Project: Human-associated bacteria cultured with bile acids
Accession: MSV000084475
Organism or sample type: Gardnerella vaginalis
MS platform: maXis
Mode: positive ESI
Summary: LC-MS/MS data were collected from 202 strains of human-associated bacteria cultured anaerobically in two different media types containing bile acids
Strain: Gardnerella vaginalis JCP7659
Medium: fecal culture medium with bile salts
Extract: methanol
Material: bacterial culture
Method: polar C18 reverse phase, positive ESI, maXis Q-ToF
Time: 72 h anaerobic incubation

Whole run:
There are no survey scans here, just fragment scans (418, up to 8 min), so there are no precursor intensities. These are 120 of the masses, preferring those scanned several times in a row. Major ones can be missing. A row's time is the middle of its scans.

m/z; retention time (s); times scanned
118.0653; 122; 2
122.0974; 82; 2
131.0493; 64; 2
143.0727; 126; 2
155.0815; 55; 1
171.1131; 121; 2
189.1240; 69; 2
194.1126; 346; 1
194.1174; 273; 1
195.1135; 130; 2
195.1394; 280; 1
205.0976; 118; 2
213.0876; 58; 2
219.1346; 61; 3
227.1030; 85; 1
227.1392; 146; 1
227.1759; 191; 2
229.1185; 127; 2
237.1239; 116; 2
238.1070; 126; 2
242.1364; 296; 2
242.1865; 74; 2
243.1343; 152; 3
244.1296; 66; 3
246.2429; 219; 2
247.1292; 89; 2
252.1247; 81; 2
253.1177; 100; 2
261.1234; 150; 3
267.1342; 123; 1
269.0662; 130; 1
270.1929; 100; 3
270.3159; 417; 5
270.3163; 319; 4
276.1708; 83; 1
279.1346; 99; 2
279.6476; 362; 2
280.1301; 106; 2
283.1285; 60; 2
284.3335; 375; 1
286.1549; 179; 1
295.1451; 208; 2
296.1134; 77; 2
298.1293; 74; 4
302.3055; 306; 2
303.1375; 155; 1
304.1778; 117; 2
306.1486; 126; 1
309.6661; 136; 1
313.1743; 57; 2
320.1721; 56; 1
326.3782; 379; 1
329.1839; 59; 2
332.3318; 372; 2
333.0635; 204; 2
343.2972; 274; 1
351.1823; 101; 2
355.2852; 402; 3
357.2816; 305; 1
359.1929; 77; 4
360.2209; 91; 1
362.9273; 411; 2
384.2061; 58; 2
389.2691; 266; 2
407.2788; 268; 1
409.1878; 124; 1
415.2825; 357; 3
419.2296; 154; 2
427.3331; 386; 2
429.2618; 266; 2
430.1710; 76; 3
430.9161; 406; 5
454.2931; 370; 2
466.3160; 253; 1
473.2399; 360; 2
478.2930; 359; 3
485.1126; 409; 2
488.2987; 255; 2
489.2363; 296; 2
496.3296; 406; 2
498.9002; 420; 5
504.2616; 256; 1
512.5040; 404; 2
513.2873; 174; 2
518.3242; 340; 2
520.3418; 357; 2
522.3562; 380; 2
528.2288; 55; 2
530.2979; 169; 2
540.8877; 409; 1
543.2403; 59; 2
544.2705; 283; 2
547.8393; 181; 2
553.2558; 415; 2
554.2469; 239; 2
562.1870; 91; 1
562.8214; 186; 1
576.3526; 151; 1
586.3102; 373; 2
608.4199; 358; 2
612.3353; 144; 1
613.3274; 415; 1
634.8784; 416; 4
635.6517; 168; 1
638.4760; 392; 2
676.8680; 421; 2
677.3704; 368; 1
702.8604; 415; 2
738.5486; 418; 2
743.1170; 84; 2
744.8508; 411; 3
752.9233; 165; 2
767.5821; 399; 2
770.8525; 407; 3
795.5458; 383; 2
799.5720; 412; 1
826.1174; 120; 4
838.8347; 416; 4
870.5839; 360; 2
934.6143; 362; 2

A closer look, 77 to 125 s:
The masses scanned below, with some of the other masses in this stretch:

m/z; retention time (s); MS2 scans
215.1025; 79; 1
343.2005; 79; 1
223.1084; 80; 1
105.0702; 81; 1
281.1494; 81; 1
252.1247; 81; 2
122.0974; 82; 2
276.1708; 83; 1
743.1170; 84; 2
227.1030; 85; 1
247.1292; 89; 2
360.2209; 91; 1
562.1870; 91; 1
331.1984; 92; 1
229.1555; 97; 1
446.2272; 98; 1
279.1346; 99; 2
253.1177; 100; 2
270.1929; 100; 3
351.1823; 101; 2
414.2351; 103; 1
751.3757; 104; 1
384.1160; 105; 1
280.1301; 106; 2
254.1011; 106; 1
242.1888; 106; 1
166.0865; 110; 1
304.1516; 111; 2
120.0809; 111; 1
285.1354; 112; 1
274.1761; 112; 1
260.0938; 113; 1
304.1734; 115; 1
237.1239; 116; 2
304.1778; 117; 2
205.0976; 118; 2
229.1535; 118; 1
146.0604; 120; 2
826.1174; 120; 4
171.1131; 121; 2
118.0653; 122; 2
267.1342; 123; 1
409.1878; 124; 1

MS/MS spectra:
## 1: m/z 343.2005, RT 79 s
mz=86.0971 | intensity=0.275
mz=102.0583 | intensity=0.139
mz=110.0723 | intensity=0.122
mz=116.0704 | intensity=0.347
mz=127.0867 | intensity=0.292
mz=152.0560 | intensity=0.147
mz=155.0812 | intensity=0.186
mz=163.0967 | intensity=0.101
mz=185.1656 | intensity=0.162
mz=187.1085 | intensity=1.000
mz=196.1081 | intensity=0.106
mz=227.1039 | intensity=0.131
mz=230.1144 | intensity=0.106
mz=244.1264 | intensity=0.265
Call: Ion formula probably C20H27N2O3+. A better scan would help confirm this. Confidence 0.70.
Assigned peaks:
- m/z 244.1264 C19H16+•
- m/z 187.1085 C8H15N2O3+
- m/z 185.1656 C10H21N2O+
- m/z 155.0812 C7H11N2O2+
- m/z 127.0867 C6H11N2O+
- m/z 116.0704 C5H10NO2+
- m/z 86.0971 C5H12N+

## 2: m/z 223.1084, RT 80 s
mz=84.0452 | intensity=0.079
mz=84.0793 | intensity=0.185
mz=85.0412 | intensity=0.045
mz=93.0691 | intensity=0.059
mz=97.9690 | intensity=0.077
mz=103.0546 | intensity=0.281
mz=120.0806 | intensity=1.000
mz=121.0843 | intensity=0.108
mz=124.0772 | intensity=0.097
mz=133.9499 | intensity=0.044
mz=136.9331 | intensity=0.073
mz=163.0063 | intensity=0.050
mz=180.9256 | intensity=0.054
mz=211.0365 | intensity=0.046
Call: Likely formula C11H14N2O3 ([M+H]+, ion C11H15N2O3+). Confidence 0.86.
Assigned peaks:
- m/z 120.0806 C8H10N+
- m/z 103.0546 C8H7+
- m/z 93.0691 C7H9+
- m/z 84.0452 C4H6NO+

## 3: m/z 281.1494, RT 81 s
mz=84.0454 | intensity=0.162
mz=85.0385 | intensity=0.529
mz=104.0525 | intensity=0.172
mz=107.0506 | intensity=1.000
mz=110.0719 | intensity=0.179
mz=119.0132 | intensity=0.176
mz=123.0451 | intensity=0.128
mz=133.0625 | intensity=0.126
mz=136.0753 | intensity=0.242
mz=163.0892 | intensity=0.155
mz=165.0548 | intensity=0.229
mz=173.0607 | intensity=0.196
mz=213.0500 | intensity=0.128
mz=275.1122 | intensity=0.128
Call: Composition C14H21N2O4+; not identified further. A better scan would help confirm this.

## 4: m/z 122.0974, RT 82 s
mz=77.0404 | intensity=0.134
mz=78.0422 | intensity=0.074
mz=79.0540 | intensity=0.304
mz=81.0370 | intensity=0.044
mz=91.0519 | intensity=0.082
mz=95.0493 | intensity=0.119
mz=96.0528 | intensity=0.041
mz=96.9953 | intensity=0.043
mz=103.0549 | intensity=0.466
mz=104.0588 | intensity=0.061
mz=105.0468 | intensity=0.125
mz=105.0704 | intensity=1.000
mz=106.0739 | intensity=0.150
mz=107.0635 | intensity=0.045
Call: Neutral losses: NH3 to 105.0704, C2H7N to 77.0404. Small ions: 105.0704 C8H9+, 79.0540 C6H7+.

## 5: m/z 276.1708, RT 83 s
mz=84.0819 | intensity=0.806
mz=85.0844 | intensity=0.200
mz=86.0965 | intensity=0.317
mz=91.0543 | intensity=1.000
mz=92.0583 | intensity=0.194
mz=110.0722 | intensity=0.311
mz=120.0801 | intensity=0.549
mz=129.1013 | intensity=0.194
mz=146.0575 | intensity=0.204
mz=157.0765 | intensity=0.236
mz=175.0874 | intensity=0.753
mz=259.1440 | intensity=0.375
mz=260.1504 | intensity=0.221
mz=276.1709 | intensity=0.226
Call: Likely formula C15H21N3O2 ([M+H]+, ion C15H22N3O2+). Confidence 0.71.
Assigned peaks:
- m/z 276.1709 C15H22N3O2+ precursor
- m/z 259.1440 C15H19N2O2+
- m/z 175.0874 C10H11N2O+
- m/z 157.0765 C10H9N2+
- m/z 120.0801 C8H10N+
- m/z 110.0722 C5H8N3+
- m/z 91.0543 C7H7+
- m/z 86.0965 C5H12N+

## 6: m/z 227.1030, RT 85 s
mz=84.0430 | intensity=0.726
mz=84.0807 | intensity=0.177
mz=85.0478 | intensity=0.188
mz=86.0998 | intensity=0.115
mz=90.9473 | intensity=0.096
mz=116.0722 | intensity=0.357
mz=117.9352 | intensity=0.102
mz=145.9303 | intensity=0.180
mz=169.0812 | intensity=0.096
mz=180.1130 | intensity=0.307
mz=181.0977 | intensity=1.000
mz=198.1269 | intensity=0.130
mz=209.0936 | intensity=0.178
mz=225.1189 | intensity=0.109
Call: Composition C10H15N2O4+; not identified further.

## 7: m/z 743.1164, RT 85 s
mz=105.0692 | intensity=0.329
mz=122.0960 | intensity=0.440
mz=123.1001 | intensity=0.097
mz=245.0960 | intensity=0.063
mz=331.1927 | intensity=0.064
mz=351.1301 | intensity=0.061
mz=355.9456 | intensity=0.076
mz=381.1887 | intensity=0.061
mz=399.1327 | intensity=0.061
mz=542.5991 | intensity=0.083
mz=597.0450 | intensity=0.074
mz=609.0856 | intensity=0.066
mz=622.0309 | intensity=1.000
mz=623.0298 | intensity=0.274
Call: Small ions: 122.0960 C8H12N+, 105.0692 C8H9+.

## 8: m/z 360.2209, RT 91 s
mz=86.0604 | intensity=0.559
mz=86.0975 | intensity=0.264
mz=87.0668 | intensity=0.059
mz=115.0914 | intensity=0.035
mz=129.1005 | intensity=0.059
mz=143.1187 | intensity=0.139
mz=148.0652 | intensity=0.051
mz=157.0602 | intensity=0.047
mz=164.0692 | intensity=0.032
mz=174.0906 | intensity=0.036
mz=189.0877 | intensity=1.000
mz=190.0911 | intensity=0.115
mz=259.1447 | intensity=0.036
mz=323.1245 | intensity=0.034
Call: Small ions: 143.1187 C7H15N2O+, 86.0975 C5H12N+, 86.0604 C4H8NO+.

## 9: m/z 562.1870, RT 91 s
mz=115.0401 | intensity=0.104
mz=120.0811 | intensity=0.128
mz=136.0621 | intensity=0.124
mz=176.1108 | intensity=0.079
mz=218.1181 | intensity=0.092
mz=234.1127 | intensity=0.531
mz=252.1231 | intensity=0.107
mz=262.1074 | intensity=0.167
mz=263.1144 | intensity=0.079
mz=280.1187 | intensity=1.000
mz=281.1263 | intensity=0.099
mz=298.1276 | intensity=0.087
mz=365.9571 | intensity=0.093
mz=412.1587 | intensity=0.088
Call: Small ions: 120.0811 C8H10N+, 115.0401 C5H7O3+.

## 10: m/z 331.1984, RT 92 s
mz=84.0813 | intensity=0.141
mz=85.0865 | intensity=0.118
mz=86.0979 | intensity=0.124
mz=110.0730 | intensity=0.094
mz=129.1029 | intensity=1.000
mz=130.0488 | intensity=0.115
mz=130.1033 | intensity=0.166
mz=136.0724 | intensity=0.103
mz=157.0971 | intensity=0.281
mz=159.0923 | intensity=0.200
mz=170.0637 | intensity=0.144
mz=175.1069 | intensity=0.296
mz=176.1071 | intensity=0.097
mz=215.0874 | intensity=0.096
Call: Ion formula probably C14H27N4O5+. A better scan would help confirm this. Confidence 0.78.
Assigned peaks:
- m/z 176.1071 C11H14NO+
- m/z 175.1069 C7H15N2O3+
- m/z 159.0923 C10H11N2+
- m/z 157.0971 C7H13N2O2+
- m/z 136.0724 C3H10N3O3+
- m/z 129.1029 C6H13N2O+
- m/z 84.0813 C5H10N+
Candidates for C14H26N4O5 [M+H]+, with the chance of each:
- Leu-Gln-Ala, CC(C)CC(N)C(=O)NC(CCC(N)=O)C(=O)NC(C)C(=O)O (0.11)
- Ile-Gln-Ala, CCC(C)C(N)C(=O)NC(CCC(N)=O)C(=O)NC(C)C(=O)O (0.05)
- Ala-Gln-Ile, CCC(C)C(NC(=O)C(CCC(N)=O)NC(=O)C(C)N)C(=O)O (0.03)
- something else (0.81)

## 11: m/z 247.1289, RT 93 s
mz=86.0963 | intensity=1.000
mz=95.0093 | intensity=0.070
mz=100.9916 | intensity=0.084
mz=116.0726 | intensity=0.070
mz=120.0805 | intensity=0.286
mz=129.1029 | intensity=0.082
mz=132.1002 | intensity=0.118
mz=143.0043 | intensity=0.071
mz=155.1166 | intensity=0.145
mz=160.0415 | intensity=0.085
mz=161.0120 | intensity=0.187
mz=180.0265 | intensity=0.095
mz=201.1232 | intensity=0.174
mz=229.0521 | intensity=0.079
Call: Ion formula probably C10H19N2O5+. Confidence 0.79.
Assigned peaks:
- m/z 201.1232 C9H17N2O3+
- m/z 129.1029 C6H13N2O+
- m/z 120.0805 C8H10N+
- m/z 86.0963 C5H12N+
Candidates for C10H18N2O5 [M+H]+, with the chance of each:
- Ile-Asp, CCC(C)C(N)C(=O)NC(CC(=O)O)C(=O)O (0.05)
- beta-Aspartylleucine, CC(C)CC(NC(=O)CC(N)C(=O)O)C(=O)O (0.05)
- Leu-Asp, CC(C)CC(N)C(=O)NC(CC(=O)O)C(=O)O (0.04)
- something else (0.86)

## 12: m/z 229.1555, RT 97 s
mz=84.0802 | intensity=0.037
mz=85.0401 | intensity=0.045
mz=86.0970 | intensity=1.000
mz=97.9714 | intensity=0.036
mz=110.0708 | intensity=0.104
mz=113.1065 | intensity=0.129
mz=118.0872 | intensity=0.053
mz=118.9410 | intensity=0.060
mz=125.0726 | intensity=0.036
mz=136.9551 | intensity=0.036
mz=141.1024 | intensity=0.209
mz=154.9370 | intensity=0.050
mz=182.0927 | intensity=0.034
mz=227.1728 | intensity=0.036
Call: Likely formula C11H20N2O3 ([M+H]+, ion C11H21N2O3+). A better scan would help confirm this. Confidence 0.75.
Assigned peaks:
- m/z 141.1024 C7H13N2O+
- m/z 118.0872 C5H12NO2+
- m/z 86.0970 C5H12N+
- m/z 85.0401 C3H5N2O+

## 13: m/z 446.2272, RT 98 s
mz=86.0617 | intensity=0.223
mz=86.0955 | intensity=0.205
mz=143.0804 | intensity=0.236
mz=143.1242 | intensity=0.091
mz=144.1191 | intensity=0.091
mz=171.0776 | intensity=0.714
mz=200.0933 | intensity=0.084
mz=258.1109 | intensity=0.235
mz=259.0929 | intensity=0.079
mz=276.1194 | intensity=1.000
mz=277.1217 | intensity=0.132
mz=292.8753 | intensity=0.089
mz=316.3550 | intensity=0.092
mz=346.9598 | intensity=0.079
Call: Likely formula C18H31N5O8 ([M+H]+, ion C18H32N5O8+). A better scan would help confirm this. Confidence 0.71.
Assigned peaks:
- m/z 276.1194 C10H18N3O6+
- m/z 259.0929 C10H15N2O6+
- m/z 258.1109 C12H18O6+•
- m/z 200.0933 C10H10N5+
- m/z 171.0776 C7H11N2O3+

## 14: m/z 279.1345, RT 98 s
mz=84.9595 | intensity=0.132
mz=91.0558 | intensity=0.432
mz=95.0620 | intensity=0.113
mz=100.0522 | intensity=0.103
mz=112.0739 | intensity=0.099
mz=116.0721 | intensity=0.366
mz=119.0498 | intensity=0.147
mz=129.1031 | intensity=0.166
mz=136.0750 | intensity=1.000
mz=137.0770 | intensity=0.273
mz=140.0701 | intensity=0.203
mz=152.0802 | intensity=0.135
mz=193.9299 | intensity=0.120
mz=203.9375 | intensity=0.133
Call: Likely formula C14H18N2O4 ([M+H]+, ion C14H19N2O4+). Confidence 0.70.
Assigned peaks:
- m/z 140.0701 C7H10NO2+
- m/z 136.0750 C8H10NO+
- m/z 129.1031 C6H13N2O+
- m/z 119.0498 C8H7O+

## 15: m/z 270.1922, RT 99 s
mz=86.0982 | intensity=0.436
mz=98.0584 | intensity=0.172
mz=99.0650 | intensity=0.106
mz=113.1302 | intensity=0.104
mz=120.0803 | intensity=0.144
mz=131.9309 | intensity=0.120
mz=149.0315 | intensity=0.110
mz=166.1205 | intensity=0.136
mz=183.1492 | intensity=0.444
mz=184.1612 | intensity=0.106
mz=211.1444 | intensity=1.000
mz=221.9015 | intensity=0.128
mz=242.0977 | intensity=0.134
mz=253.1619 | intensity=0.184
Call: Ion formula probably C12H24N5O2+. Confidence 0.58.
Assigned peaks:
- m/z 211.1444 C11H19N2O2+
- m/z 183.1492 C10H19N2O+
- m/z 120.0803 C8H10N+
Candidates for C12H23N5O2 [M+H]+, with the chance of each:
- cyclo(L-Leu-Arg), CC(C)CC1NC(=O)C(CCCNC(=N)N)NC1=O (0.39)
- CCC(C)C1NC(=O)C(CCCNC(=N)N)NC1=O (in silico) (0.03)
- something else (0.58)

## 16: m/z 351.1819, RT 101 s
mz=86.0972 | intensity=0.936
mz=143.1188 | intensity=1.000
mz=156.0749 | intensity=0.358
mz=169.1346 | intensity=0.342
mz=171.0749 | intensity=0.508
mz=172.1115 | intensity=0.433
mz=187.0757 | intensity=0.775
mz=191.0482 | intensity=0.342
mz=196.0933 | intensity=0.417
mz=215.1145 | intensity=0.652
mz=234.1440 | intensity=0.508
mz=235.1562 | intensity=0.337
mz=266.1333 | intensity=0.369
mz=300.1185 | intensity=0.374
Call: Ion formula probably C19H28ClN2O2+. A better scan would help confirm this. Much of the strong signal is not assigned to this ion.

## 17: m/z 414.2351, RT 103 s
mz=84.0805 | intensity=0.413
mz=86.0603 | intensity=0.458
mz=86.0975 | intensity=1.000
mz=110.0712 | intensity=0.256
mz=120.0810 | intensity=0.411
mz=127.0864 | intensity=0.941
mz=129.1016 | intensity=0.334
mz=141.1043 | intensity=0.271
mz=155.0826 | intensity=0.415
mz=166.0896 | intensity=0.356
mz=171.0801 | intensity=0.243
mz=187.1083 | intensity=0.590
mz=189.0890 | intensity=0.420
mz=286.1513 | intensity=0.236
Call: Ion formula probably C18H32N5O6+. Confidence 0.53.
Assigned peaks:
- m/z 286.1513 C11H20N5O4+
- m/z 189.0890 C10H11N3O+•
- m/z 187.1083 C8H15N2O3+
- m/z 171.0801 C12H11O+
- m/z 155.0826 C7H11N2O2+
- m/z 129.1016 C6H13N2O+
- m/z 127.0864 C6H11N2O+
- m/z 120.0810 C8H10N+
- m/z 110.0712 C5H8N3+
- m/z 86.0975 C5H12N+
- m/z 86.0603 C4H8NO+
- m/z 84.0805 C5H10N+

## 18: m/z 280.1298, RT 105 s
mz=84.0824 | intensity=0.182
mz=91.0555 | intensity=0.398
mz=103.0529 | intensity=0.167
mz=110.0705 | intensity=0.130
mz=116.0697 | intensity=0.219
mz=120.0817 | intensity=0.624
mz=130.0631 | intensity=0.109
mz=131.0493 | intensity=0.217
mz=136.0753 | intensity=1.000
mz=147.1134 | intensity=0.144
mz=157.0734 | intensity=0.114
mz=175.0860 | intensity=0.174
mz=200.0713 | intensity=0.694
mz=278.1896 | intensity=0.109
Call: Tentatively asparaginyl-phenylalanine, NC(=O)CC(N)C(=O)NC(Cc1ccccc1)C(=O)O or a related isomer (C13H17N3O4, [M+H]+). A better scan would help confirm this. Confidence 0.69.
Assigned peaks:
- m/z 200.0713 C12H10NO2+
- m/z 175.0860 C10H11N2O+
- m/z 136.0753 C8H10NO+
- m/z 131.0493 C9H7O+
- m/z 120.0817 C8H10N+
- m/z 110.0705 C5H8N3+
Candidates for C13H17N3O4 [M+H]+, with the chance of each:
- asparaginyl-phenylalanine, NC(=O)CC(N)C(=O)NC(Cc1ccccc1)C(=O)O (0.25)
- NC(=O)C(Cc1ccccc1)NC(=O)C(N)CC(=O)O (0.08)
- Phe-Asn, NC(=O)CC(NC(=O)C(N)Cc1ccccc1)C(=O)O (0.03)
- something else (0.64)

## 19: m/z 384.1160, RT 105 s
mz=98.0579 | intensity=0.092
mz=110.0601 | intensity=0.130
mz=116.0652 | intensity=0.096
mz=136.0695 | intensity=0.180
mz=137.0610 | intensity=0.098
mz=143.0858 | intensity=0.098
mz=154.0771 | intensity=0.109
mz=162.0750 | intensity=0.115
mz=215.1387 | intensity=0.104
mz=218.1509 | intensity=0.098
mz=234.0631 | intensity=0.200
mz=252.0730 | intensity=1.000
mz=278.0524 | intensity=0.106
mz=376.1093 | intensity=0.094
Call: Tentatively S-N6-succinyladenosine, O=C(O)CC(Nc1ncnc2c1ncn2C1OC(CO)C(O)C1O)C(=O)O or a related isomer (C14H17N5O8, [M+H]+). Confidence 0.58.
Assigned peaks:
- m/z 278.0524 C10H8N5O5+
- m/z 252.0730 C9H10N5O4+
- m/z 234.0631 C9H8N5O3+
- m/z 143.0858 C11H11+
- m/z 110.0601 C6H8NO+
Candidates for C14H17N5O8 [M+H]+, with the chance of each:
- S-N6-succinyladenosine, O=C(O)CC(Nc1ncnc2c1ncn2C1OC(CO)C(O)C1O)C(=O)O (0.45)
- Nc1nc2c(c(=O)[nH]1)n(CC=CC(=O)O)c(=O)n2C1OC(CO)C(O)C1O (0.08)
- something else (0.47)

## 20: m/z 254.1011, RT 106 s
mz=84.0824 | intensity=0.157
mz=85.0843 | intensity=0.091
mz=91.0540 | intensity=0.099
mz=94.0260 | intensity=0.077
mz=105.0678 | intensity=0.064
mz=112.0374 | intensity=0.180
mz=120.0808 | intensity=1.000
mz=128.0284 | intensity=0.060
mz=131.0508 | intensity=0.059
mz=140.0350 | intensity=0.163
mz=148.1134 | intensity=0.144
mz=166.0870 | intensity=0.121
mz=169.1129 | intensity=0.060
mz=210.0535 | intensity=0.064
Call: Ion formula probably C12H16NO5+. A better scan would help confirm this. Confidence 0.78.
Assigned peaks:
- m/z 166.0870 C9H12NO2+
- m/z 140.0350 C6H6NO3+
- m/z 120.0808 C8H10N+
- m/z 91.0540 C7H7+

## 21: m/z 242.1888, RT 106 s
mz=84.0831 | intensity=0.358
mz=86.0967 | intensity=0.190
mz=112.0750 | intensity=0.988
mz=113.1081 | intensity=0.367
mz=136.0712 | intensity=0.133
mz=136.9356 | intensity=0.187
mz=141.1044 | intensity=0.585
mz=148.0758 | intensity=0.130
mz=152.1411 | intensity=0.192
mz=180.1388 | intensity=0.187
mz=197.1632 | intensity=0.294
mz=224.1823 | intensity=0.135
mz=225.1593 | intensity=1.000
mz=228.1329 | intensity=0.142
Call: Small ions: 113.1081 C6H13N2+, 86.0967 C5H12N+.

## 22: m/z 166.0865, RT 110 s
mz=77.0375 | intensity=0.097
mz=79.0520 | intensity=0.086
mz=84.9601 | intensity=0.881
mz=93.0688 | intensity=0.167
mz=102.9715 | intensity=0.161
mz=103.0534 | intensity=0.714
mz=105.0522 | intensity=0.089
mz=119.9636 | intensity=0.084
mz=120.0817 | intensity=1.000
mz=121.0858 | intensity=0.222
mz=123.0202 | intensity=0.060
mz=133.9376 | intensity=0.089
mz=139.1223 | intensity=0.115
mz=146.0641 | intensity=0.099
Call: [M+H]+ of C9H11NO2, probably Phenylalanine, NC(Cc1ccccc1)C(=O)O. A better scan would help confirm this. Confidence 0.83.
Assigned peaks:
- m/z 120.0817 C8H10N+ phenylalanine immonium
- m/z 103.0534 C8H7+
Candidates for C9H11NO2 [M+H]+, with the chance of each:
- Phenylalanine, NC(Cc1ccccc1)C(=O)O (0.83)
- something else (0.17)

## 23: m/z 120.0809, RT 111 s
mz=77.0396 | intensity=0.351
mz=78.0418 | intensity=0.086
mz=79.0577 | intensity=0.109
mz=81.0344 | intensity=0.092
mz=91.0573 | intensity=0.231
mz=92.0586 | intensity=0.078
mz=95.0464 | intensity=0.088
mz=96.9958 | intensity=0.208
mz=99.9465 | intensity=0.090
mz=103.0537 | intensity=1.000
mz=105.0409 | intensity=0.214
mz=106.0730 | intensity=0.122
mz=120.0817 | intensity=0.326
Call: Composition C8H10N+; not identified further. A better scan would help confirm this. Confidence 0.98.
Assigned peaks:
- m/z 120.0817 C8H10N+ precursor
- m/z 103.0537 C8H7+
- m/z 77.0396 C6H5+

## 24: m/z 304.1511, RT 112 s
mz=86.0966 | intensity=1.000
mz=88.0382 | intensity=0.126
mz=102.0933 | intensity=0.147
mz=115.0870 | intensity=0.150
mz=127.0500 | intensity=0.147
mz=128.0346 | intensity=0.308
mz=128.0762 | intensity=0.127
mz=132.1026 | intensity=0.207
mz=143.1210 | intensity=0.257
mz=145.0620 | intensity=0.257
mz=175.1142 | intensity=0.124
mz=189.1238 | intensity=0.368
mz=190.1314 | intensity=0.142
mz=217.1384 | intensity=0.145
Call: Ion formula probably C12H22N3O6+. Confidence 0.77.
Assigned peaks:
- m/z 189.1238 C8H17N2O3+
- m/z 132.1026 C6H14NO2+
- m/z 128.0346 C5H6NO3+
- m/z 127.0500 C5H7N2O2+
- m/z 115.0870 C5H11N2O+
- m/z 86.0966 C5H12N+
Candidates for C12H21N3O6 [M+H]+, with the chance of each:
- Asp-Gly-Ile, CCC(C)C(NC(=O)CNC(=O)C(N)CC(=O)O)C(=O)O (0.14)
- Asp-Gly-Leu, CC(C)CC(NC(=O)CNC(=O)C(N)CC(=O)O)C(=O)O (0.12)
- Gly-Asp-Ile, CCC(C)C(NC(=O)C(CC(=O)O)NC(=O)CN)C(=O)O (0.08)
- Leu-Gly-Asp, CC(C)CC(N)C(=O)NCC(=O)NC(CC(=O)O)C(=O)O (0.06)
- Asp-Leu-Gly, CC(C)CC(NC(=O)C(N)CC(=O)O)C(=O)NCC(=O)O (0.05)
- something else (0.55)

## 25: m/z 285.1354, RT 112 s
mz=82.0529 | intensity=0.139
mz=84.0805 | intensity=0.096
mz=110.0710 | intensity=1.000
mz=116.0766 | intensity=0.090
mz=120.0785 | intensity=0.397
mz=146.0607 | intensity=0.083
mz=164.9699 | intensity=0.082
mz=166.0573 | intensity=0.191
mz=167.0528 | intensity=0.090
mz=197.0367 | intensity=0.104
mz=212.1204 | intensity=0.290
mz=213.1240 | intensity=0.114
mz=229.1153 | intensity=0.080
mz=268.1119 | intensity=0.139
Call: Ion formula probably C15H17N4O2+. A better scan would help confirm this.

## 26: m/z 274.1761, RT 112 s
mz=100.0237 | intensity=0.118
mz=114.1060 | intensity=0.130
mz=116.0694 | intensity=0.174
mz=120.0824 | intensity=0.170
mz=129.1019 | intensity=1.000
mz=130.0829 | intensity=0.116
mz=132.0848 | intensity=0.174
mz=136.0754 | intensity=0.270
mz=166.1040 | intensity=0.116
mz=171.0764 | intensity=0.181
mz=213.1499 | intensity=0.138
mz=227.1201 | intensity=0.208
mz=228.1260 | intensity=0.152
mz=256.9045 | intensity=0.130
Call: Ion formula probably C12H24N3O4+. A better scan would help confirm this.

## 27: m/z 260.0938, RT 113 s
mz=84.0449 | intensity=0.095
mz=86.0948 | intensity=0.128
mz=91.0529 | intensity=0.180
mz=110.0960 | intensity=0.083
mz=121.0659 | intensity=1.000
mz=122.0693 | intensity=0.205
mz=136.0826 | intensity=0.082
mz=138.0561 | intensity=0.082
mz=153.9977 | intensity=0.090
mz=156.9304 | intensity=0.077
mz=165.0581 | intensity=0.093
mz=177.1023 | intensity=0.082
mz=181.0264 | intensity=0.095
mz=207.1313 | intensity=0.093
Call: Composition C11H18NO4S+; not identified further. A better scan would help confirm this. Confidence 0.91.
Assigned peaks:
- m/z 165.0581 C6H13O3S+
- m/z 138.0561 C7H8NO2+
- m/z 121.0659 C8H9O+
- m/z 110.0960 C7H12N+
- m/z 84.0449 C4H6NO+

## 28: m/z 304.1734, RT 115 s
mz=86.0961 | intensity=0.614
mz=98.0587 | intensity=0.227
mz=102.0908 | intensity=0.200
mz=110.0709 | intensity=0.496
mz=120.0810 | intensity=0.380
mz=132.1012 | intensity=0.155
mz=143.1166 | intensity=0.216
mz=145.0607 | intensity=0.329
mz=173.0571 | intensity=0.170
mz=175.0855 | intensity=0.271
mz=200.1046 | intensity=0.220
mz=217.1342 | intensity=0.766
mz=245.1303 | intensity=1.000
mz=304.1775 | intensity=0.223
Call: Small ions: 120.0810 C8H10N+, 110.0709 C5H8N3+, 86.0961 C5H12N+.

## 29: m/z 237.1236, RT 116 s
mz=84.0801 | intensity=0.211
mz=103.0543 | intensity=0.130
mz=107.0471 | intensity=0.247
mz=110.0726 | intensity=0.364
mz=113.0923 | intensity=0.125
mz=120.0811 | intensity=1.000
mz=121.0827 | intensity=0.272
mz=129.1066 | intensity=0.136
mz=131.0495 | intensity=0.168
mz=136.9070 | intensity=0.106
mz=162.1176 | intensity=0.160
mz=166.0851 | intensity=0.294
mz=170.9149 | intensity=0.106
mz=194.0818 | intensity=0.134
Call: Likely formula C12H16N2O3 ([M+H]+, ion C12H17N2O3+). Confidence 0.82.
Assigned peaks:
- m/z 194.0818 C10H12NO3+
- m/z 131.0495 C9H7O+
- m/z 120.0811 C8H10N+
- m/z 103.0543 C8H7+
- m/z 84.0801 C5H10N+
Candidates for C12H16N2O3 [M+H]+, with the chance of each:
- Ala-phe, CC(N)C(=O)NC(Cc1ccccc1)C(=O)O (0.22)
- beta-Ala-Phe, NCCC(=O)NC(Cc1ccccc1)C(=O)O (0.22)
- something else (0.56)

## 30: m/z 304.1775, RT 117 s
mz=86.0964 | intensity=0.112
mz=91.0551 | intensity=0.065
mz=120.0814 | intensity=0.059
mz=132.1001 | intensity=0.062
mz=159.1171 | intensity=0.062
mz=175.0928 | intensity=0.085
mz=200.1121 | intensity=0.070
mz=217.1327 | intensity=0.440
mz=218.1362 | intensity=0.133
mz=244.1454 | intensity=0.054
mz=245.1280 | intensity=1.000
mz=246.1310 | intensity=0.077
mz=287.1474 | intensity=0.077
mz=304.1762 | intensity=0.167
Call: Likely N=C(N)NCCCC1NC(=O)C(Cc2ccccc2)NC1=O or a close isomer (C15H21N5O2, [M+H]+). Confidence 0.73. Likely class: Carboxylic acids and derivatives.
Assigned peaks:
- m/z 304.1762 C15H22N5O2+ precursor
- m/z 245.1280 C14H17N2O2+
- m/z 244.1454 C14H18N3O+
- m/z 159.1171 C12H15+
- m/z 120.0814 C8H10N+
- m/z 91.0551 C7H7+
- m/z 86.0964 C5H12N+

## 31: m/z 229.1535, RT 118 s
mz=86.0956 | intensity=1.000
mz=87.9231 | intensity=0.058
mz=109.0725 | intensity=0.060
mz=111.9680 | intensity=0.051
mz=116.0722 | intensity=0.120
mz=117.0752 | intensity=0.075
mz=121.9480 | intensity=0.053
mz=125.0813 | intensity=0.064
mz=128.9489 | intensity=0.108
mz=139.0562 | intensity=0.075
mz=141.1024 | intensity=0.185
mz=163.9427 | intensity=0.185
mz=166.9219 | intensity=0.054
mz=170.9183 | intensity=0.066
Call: Composition C11H21N2O3+; not identified further. A better scan would help confirm this.

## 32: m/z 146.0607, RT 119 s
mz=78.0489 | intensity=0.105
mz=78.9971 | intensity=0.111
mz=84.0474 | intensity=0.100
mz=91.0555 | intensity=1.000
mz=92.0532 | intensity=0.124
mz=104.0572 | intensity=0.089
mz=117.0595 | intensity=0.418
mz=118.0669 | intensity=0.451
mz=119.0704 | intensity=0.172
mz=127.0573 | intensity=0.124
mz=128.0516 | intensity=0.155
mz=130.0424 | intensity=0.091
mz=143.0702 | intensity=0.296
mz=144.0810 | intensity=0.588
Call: Composition C9H8NO+; not identified further. A better scan would help confirm this. Much of the strong signal is not assigned to this ion.

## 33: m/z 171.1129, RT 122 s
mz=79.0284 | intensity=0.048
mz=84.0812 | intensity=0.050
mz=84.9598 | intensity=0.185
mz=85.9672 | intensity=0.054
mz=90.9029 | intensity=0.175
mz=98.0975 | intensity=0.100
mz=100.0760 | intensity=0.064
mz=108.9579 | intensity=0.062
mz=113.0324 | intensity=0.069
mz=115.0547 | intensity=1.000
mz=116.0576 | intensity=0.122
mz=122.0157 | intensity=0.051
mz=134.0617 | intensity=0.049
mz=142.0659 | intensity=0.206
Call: Ion formula probably C8H15N2O2+. Much of the strong signal is not assigned to this ion.

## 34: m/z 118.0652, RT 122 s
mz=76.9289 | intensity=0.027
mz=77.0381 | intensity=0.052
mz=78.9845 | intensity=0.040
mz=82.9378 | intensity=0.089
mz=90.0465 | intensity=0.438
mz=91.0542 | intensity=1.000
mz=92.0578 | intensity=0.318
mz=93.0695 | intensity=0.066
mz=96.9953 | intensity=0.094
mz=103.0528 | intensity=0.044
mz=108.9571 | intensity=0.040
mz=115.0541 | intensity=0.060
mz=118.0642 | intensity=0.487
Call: Composition C8H8N+; not identified further. A better scan would help confirm this. Confidence 0.97.
Assigned peaks:
- m/z 118.0642 C8H8N+ precursor
- m/z 91.0542 C7H7+
- m/z 90.0465 C7H6+•
- m/z 77.0381 C6H5+

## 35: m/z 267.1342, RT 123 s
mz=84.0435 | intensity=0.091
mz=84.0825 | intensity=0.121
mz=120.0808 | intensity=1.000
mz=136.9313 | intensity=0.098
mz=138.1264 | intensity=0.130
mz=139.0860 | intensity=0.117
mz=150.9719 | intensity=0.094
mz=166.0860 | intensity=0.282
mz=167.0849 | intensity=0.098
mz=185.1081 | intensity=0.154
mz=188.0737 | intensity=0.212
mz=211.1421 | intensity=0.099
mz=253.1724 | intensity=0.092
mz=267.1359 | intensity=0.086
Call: Ion formula probably C13H19N2O4+. Confidence 0.59.
Assigned peaks:
- m/z 267.1359 C13H19N2O4+ precursor
- m/z 185.1081 C12H13N2+
- m/z 166.0860 C9H12NO2+
- m/z 139.0860 C7H11N2O+
- m/z 120.0808 C8H10N+

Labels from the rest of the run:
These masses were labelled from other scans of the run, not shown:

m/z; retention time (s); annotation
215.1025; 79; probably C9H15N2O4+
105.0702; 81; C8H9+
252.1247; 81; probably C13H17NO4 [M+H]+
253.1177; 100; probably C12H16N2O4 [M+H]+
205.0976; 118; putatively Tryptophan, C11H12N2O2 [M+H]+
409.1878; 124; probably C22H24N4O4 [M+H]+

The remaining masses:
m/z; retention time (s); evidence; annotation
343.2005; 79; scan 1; tentatively C20H27N2O3+
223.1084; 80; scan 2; probably C11H14N2O3 [M+H]+
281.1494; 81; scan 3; probably C14H21N2O4+
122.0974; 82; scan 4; no label
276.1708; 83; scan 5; probably C15H21N3O2 [M+H]+
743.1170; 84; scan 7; no label
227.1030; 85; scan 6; probably C10H15N2O4+
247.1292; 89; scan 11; tentatively C10H19N2O5+
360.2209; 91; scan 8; no label
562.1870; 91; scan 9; no label
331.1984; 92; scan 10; tentatively C14H27N4O5+
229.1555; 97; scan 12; probably C11H20N2O3 [M+H]+
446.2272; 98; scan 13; probably C18H31N5O8 [M+H]+
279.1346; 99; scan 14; probably C14H18N2O4 [M+H]+
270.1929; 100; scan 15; tentatively C12H24N5O2+
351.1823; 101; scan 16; tentatively C19H28ClN2O2+ (the spectrum may be mixed)
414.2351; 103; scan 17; tentatively C18H32N5O6+
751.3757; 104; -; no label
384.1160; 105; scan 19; tentatively S-N6-succinyladenosine or an isomer, C14H17N5O8 [M+H]+
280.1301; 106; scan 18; tentatively asparaginyl-phenylalanine or an isomer, C13H17N3O4 [M+H]+
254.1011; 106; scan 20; tentatively C12H16NO5+
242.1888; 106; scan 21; no label
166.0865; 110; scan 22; likely Phenylalanine, C9H11NO2 [M+H]+
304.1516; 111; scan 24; tentatively C12H22N3O6+
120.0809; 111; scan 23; probably C8H10N+
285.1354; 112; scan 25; tentatively C15H17N4O2+
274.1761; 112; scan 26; tentatively C12H24N3O4+
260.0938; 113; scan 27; probably C11H18NO4S+
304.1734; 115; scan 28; no label
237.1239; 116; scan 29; probably C12H16N2O3 [M+H]+
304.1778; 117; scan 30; likely N=C(N)NCCCC1NC(=O)C(Cc2ccccc2)NC1=O or an isomer, C15H21N5O2 [M+H]+
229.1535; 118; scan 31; probably C11H21N2O3+
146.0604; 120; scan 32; probably C9H8NO+ (the spectrum may be mixed)
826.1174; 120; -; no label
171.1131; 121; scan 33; tentatively C8H15N2O2+ (the spectrum may be mixed)
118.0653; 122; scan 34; probably C8H8N+
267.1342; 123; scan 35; tentatively C13H19N2O4+